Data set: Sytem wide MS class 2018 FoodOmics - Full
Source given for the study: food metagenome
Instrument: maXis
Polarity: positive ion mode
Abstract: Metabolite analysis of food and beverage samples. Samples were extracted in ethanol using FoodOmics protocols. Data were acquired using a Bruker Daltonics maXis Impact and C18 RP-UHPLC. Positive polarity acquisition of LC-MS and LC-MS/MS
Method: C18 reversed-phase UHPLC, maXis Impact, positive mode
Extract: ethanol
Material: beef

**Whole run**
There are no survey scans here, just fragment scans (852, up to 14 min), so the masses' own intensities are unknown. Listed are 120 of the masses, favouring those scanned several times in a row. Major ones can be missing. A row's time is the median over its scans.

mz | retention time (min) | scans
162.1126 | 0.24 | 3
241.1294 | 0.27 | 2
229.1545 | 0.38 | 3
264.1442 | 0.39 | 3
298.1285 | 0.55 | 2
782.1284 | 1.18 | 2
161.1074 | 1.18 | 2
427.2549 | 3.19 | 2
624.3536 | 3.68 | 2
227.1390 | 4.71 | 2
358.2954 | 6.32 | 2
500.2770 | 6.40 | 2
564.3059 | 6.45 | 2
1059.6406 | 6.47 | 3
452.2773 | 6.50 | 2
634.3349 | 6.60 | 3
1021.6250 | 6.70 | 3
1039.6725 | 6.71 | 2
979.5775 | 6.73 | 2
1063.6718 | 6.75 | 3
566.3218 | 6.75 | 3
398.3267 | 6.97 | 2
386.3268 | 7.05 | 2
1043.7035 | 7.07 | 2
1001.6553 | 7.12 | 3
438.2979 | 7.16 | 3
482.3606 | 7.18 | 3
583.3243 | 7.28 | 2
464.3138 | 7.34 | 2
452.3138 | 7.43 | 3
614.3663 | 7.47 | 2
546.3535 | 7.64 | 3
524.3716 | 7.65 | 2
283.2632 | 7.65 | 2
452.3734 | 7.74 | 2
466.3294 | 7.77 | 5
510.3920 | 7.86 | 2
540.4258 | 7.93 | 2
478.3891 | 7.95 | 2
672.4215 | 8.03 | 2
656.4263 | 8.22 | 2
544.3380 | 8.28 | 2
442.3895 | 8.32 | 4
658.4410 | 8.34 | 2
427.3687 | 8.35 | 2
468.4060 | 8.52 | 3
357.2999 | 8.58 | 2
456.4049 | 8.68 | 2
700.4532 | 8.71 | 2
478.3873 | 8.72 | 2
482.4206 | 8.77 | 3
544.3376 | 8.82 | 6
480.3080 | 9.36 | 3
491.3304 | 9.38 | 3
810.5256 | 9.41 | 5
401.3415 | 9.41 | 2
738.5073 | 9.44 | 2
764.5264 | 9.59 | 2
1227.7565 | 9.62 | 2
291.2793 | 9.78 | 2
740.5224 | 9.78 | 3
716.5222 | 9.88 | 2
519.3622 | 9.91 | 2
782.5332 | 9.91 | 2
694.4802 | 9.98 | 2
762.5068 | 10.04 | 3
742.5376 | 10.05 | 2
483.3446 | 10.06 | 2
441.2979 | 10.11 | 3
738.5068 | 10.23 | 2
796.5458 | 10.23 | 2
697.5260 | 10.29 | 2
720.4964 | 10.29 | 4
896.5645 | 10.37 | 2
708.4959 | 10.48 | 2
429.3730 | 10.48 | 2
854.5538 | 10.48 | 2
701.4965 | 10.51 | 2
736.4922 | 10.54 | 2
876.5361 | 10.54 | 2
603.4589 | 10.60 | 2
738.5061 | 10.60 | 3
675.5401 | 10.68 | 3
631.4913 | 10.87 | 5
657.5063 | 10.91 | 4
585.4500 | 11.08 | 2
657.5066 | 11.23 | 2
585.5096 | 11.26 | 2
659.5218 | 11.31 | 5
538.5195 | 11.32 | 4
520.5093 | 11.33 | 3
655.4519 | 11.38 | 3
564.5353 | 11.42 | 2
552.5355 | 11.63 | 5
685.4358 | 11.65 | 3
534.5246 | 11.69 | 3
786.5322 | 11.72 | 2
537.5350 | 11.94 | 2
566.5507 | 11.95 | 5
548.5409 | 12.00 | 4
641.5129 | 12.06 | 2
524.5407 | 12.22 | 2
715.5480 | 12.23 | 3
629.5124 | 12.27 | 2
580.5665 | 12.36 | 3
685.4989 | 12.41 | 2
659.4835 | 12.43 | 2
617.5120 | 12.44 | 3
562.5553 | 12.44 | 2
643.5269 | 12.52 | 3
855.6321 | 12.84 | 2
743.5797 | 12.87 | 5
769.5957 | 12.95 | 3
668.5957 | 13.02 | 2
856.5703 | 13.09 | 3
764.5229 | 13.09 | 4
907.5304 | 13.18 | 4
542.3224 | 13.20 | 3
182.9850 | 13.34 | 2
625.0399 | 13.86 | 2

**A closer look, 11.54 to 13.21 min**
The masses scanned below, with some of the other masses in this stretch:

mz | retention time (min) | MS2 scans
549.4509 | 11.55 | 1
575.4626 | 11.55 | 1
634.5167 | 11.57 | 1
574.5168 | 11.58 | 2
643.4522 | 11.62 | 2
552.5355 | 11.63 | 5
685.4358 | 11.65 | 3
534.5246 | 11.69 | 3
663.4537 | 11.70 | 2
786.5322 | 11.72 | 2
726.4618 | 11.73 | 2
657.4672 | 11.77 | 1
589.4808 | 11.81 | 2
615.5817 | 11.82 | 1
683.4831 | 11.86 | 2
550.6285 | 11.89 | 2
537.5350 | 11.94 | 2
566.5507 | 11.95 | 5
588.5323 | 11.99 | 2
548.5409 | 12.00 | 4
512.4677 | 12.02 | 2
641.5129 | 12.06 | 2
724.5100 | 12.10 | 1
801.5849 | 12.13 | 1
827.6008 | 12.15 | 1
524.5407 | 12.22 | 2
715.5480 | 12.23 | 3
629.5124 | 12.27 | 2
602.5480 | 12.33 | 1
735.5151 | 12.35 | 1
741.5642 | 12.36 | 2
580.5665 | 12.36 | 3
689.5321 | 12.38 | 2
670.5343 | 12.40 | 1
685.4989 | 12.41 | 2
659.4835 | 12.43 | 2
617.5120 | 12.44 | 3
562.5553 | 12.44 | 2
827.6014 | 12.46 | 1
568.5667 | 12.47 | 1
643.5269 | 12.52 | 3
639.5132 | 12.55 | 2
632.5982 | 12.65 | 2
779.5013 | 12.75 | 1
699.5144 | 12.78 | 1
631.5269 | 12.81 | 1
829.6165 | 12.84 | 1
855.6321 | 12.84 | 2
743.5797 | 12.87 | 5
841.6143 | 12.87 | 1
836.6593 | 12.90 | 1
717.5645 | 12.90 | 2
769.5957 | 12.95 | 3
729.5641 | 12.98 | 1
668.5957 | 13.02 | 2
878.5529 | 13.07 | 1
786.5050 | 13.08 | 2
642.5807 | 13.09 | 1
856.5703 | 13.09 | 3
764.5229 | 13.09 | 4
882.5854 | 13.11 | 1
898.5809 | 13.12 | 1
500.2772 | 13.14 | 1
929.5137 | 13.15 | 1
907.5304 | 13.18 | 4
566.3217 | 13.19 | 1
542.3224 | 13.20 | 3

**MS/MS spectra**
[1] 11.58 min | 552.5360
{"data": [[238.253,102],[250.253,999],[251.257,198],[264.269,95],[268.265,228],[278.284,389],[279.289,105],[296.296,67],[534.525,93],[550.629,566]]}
C35H70NO3+; most likely C35H69NO3 as [M+H]+. No structure assigned.

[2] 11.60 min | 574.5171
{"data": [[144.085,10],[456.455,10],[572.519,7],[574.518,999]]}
Elutes with scan 1, and the two masses fit one molecule, C35H69NO3, as [M+H]+ there and [M+Na]+ here. That would make the ion C35H69NNaO3+.

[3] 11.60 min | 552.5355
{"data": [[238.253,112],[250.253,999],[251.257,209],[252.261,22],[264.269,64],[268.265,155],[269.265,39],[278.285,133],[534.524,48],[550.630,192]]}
C35H70NO3+; most likely C35H69NO3 as [M+H]+. No structure assigned.
Annotated peaks:
238.253 C16H32N+
250.253 C17H32N+
264.269 C18H34N+
268.265 C17H34NO+
278.285 C19H36N+

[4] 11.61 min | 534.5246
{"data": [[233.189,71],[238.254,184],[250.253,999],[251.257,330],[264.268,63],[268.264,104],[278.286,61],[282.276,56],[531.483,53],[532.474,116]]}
Elutes with scan 1, and the two masses fit one molecule, C35H69NO3, as [M+H]+ there and [M+H-H2O]+ here. Tentatively the lipid Cer 35:1;O2 (C35H69NO3, [M+H-H2O]+). This ion alone may not settle the call.
Annotated peaks:
238.254 C16H32N+
250.253 C17H32N+
268.264 C17H34NO+
278.286 C19H36N+

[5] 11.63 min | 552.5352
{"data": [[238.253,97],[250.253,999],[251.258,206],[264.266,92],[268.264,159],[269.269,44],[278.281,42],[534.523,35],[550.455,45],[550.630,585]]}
Elutes with scan 4, and together they fit one molecule, C35H69NO3, as [M+H-H2O]+ there and [M+H]+ here. So this ion is probably C35H70NO3+.
Annotated peaks:
238.253 C16H32N+
250.253 C17H32N+
268.264 C17H34NO+

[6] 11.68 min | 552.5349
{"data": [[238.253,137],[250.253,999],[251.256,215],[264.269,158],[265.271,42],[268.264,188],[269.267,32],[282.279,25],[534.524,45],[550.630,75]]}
Appears at about the same time as scan 4, and together they fit one molecule, C35H69NO3, as [M+H-H2O]+ there and [M+H]+ here. That would make the ion C35H70NO3+.

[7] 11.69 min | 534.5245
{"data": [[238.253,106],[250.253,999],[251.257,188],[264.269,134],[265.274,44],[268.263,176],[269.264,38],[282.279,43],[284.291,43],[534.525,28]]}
Elutes with scan 1, and the two masses fit one molecule, C35H69NO3, as [M+H]+ there and [M+H-H2O]+ here. Tentatively the lipid Cer 35:1;O2 (C35H69NO3, [M+H-H2O]+). This ion alone may not settle the call.
Annotated peaks:
250.253 C17H32N+
264.269 C18H34N+
534.525 C35H68NO2+ precursor

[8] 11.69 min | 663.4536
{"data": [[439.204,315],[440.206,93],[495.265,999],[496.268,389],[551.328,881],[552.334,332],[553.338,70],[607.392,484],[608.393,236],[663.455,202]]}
[M+H]+ of C42H63O4P, probably Tris(2,4-di-tert-butylphenyl)phosphate, CC(C)(C)c1ccc(OP(=O)(Oc2ccc(C(C)(C)C)cc2C(C)(C)C)Oc2ccc(C(C)(C)C)cc2C(C)(C)C)c(C(C)(C)C)c1.

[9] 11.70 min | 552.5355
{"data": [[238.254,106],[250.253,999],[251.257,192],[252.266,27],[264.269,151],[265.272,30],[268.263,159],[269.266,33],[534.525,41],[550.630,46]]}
Comes out with scan 4, and together they fit one molecule, C35H69NO3, as [M+H-H2O]+ there and [M+H]+ here. The ion is then C35H70NO3+.
Annotated peaks:
238.254 C16H32N+
250.253 C17H32N+
264.269 C18H34N+
534.525 C35H68NO2+ loss of H2O

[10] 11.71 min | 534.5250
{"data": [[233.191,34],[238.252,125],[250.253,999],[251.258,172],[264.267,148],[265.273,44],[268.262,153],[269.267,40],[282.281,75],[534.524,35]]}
Comes out with scan 1, and the two masses fit one molecule, C35H69NO3, as [M+H]+ there and [M+H-H2O]+ here. That would make the ion C35H68NO2+.

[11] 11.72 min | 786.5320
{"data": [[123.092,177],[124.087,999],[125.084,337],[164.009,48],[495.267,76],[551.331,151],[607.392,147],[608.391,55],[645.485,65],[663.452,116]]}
Small ions: 124.087 C6H10N3+, 123.092 C7H11N2+. No confident formula. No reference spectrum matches.

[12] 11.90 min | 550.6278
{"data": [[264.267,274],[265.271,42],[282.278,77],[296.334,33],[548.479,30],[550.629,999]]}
Best ion formula, uncertain: C38H80N+.

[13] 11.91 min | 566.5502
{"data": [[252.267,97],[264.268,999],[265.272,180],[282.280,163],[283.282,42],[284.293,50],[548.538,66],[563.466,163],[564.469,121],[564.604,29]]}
Lipid: Cer 18:1;O2/18:0 (C36H71NO3, [M+H]+).
Annotated peaks:
282.280 C18H36NO+

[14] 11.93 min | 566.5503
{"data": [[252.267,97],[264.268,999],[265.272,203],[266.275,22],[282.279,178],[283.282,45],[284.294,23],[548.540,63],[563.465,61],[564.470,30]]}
The fragments point to ceramide: Cer 18:1;O2/18:0, C36H71NO3, [M+H]+. Double-bond positions are not determined.
Annotated peaks:
282.279 C18H36NO+

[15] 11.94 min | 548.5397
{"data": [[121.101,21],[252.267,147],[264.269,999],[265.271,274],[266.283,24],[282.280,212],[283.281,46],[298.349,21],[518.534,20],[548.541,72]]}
Appears at about the same time as scan 13, and the two masses fit one molecule, C36H71NO3, as [M+H]+ there and [M+H-H2O]+ here. Fragments are those of a ceramide. Mass fits Cer 18:1;O2/18:0, C36H71NO3, as [M+H-H2O]+.
Annotated peaks:
264.269 C18H34N+
282.280 C18H36NO+
548.541 C36H70NO2+ precursor

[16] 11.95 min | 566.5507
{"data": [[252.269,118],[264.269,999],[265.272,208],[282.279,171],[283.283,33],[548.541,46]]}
Cer 18:1;O2/18:0, C36H71NO3, [M+H]+; ceramide by its class-specific fragments.
Annotated peaks:
252.269 C17H34N+
264.269 C18H34N+
282.279 C18H36NO+
548.541 C36H70NO2+ loss of H2O

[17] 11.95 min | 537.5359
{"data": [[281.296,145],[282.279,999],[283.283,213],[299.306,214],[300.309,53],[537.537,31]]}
Tentatively N-[2-(hexadecanoylamino)ethyl]hexadecanamide, CCCCCCCCCCCCCCCC(=O)NCCNC(=O)CCCCCCCCCCCCCCC or a related isomer (C34H68N2O2, [M+H]+). Class: Fatty Acyls.
Annotated peaks:
281.296 C18H37N2+
282.279 C18H36NO+
537.537 C34H69N2O2+ precursor

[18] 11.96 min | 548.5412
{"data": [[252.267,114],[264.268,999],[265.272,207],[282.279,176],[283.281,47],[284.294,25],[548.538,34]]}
Comes out with scan 13, and the two masses fit one molecule, C36H71NO3, as [M+H]+ there and [M+H-H2O]+ here. Lipid: Cer 18:1;O2/18:0 (C36H71NO3, [M+H-H2O]+).

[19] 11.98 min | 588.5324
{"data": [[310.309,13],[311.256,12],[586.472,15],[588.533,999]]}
Comes out with scan 13, and together they fit one molecule, C36H71NO3, as [M+H]+ there and [M+Na]+ here. The ion is then C36H71NNaO3+.

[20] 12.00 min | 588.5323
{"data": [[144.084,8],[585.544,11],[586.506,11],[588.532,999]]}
Comes out with scan 13, and together they fit one molecule, C36H71NO3, as [M+H]+ there and [M+Na]+ here. That would make the ion C36H71NNaO3+.

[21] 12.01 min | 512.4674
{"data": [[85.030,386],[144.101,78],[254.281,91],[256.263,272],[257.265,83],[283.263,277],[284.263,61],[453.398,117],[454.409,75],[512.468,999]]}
Fragments are those of a acylcarnitine. Mass fits CAR 24:0, C31H61NO4, as [M+H]+.
Annotated peaks:
85.030 C4H5O2+
283.263 C18H35O2+
512.468 C31H62NO4+ precursor

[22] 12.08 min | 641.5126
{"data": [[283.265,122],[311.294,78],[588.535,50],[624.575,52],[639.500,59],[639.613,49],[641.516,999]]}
Best ion formula, uncertain: C41H69O5+. This scan alone may not settle the call.

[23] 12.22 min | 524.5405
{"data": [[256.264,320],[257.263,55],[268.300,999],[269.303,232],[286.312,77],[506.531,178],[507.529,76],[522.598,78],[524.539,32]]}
C34H70NO2+; most likely C34H69NO2 as [M+H]+. No structure assigned.

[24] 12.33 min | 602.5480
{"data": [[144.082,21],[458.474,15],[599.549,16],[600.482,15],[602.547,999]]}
Ion formula C37H73NNaO3+; adduct and structure open. This ion alone may not settle the call.

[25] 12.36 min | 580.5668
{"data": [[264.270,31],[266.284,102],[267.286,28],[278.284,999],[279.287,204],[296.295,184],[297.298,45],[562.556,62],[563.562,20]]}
Ion formula C37H74NO3+; adduct and structure open.

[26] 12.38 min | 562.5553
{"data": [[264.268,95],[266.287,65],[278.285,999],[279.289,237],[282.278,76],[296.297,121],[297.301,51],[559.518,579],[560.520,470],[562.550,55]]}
C37H72NO2+; most likely C37H73NO3 as [M+H-H2O]+. No structure assigned. Some main peaks are unassigned, so the spectrum may be mixed.

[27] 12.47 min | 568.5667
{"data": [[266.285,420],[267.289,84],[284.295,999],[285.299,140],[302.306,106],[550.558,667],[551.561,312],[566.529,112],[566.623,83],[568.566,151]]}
Probably Cer 36:0;O2, C36H73NO3, as [M+H]+.
Annotated peaks:
266.285 C18H36N+
284.295 C18H38NO+
302.306 C18H40NO2+
550.558 C36H72NO2+ loss of H2O
568.566 C36H74NO3+ precursor

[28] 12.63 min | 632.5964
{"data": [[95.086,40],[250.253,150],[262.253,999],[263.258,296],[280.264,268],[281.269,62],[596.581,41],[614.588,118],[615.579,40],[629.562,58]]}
Ion formula C41H78NO3+; adduct and structure open.

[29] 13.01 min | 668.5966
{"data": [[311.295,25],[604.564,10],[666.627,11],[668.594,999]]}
Probably Cer 42:3;O2, C42H79NO3, as [M+Na]+. This ion alone may not settle the call.
Annotated peaks:
311.295 C20H39O2+
668.594 C42H79NNaO3+ precursor

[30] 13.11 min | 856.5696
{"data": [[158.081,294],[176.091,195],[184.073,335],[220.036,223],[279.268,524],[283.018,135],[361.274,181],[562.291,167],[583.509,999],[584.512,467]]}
Small ions: 158.081 C7H12NO3+. No confident formula. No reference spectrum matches.

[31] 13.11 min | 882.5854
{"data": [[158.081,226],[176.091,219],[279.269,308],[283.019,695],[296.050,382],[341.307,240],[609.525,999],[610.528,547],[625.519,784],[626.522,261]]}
No confident formula. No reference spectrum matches.

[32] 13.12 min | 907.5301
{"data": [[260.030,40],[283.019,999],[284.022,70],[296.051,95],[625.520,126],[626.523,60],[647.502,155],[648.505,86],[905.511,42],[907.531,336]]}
Ion formula C47H81NaO13P+; adduct and structure open.

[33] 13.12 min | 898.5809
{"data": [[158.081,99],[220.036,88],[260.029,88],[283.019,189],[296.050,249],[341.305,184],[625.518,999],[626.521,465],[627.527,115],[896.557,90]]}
Best ion formula, uncertain: C48H85NO12P+.
Annotated peaks:
158.081 C7H12NO3+
625.518 C34H74O7P+

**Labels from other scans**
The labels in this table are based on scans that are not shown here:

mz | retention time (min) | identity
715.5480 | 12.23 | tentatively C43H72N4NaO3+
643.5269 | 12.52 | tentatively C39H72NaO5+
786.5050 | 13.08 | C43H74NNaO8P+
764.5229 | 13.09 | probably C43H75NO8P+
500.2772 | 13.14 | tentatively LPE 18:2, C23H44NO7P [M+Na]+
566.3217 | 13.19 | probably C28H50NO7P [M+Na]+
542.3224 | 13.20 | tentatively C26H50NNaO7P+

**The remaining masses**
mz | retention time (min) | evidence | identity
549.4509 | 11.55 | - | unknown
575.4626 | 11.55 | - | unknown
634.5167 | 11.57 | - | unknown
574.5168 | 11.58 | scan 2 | probably C35H69NNaO3+
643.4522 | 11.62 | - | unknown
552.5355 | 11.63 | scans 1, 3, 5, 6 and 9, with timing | probably [M+H]+ of the molecule that gives 534.5246 (tentatively Cer 35:1;O2)
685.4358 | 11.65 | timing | probably [M+Na]+ of the molecule that gives 663.4537 (likely Tris(2,4-di-tert-butylphenyl)phosphate), usually a lab contaminant
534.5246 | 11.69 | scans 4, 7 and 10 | tentatively Cer 35:1;O2, C35H69NO3 [M+H-H2O]+
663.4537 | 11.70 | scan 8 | likely Tris(2,4-di-tert-butylphenyl)phosphate, C42H63O4P [M+H]+, usually a lab contaminant
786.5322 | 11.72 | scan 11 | unknown
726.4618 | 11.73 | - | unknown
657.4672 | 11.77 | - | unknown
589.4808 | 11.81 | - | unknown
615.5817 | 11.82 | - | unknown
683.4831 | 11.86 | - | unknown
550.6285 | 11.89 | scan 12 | tentatively C38H80N+
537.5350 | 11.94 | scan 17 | tentatively N-[2-(hexadecanoylamino)ethyl]hexadecanamide or an isomer, C34H68N2O2 [M+H]+, usually a lab contaminant
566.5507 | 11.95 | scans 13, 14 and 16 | Cer 18:1;O2/18:0, C36H71NO3 [M+H]+
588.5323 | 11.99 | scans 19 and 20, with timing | probably [M+Na]+ of the molecule that gives 566.5507 (Cer 18:1;O2/18:0)
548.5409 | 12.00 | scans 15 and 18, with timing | probably [M+H-H2O]+ of the molecule that gives 566.5507 (Cer 18:1;O2/18:0)
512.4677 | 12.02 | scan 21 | CAR 24:0, C31H61NO4 [M+H]+
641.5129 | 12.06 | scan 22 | tentatively C41H69O5+
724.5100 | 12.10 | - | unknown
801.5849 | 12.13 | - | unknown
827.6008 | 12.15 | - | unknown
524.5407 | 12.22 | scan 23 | probably C34H69NO2 [M+H]+
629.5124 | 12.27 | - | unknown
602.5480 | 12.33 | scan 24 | probably C37H73NNaO3+
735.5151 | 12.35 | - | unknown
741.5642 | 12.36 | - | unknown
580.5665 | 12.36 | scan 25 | probably C37H74NO3+
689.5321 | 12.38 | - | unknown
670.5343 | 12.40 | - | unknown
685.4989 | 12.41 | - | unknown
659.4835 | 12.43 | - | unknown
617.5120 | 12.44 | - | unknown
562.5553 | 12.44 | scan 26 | probably C37H73NO3 [M+H-H2O]+ (the spectrum may be mixed)
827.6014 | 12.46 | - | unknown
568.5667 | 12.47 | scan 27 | likely Cer 36:0;O2, C36H73NO3 [M+H]+
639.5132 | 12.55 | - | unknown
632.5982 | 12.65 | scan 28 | probably C41H78NO3+
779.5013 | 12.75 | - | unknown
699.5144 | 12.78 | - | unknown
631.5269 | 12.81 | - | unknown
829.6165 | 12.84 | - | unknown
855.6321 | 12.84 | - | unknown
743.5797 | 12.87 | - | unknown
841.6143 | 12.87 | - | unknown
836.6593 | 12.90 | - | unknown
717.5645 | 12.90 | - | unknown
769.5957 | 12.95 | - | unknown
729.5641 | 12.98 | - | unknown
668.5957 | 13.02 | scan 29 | likely Cer 42:3;O2, C42H79NO3 [M+Na]+
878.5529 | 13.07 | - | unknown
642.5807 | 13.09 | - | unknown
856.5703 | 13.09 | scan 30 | unknown
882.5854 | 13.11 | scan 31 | unknown
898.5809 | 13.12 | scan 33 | tentatively C48H85NO12P+
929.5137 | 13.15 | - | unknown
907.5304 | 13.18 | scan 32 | probably C47H81NaO13P+

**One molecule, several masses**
- At 11.69 min, 2 masses probably come from one molecule, tentatively Cer 35:1;O2 (C35H69NO3): 534.5246 [M+H-H2O]+ and 552.5355 [M+H]+.
- At 11.70 min, 2 masses probably come from one molecule, likely Tris(2,4-di-tert-butylphenyl)phosphate (C42H63O4P), usually a lab contaminant: 663.4537 [M+H]+ and 685.4358 [M+Na]+.
- At 11.95 min, 3 masses probably come from one molecule, Cer 18:1;O2/18:0 (C36H71NO3): 566.5507 [M+H]+, 588.5323 [M+Na]+ and 548.5409 [M+H-H2O]+.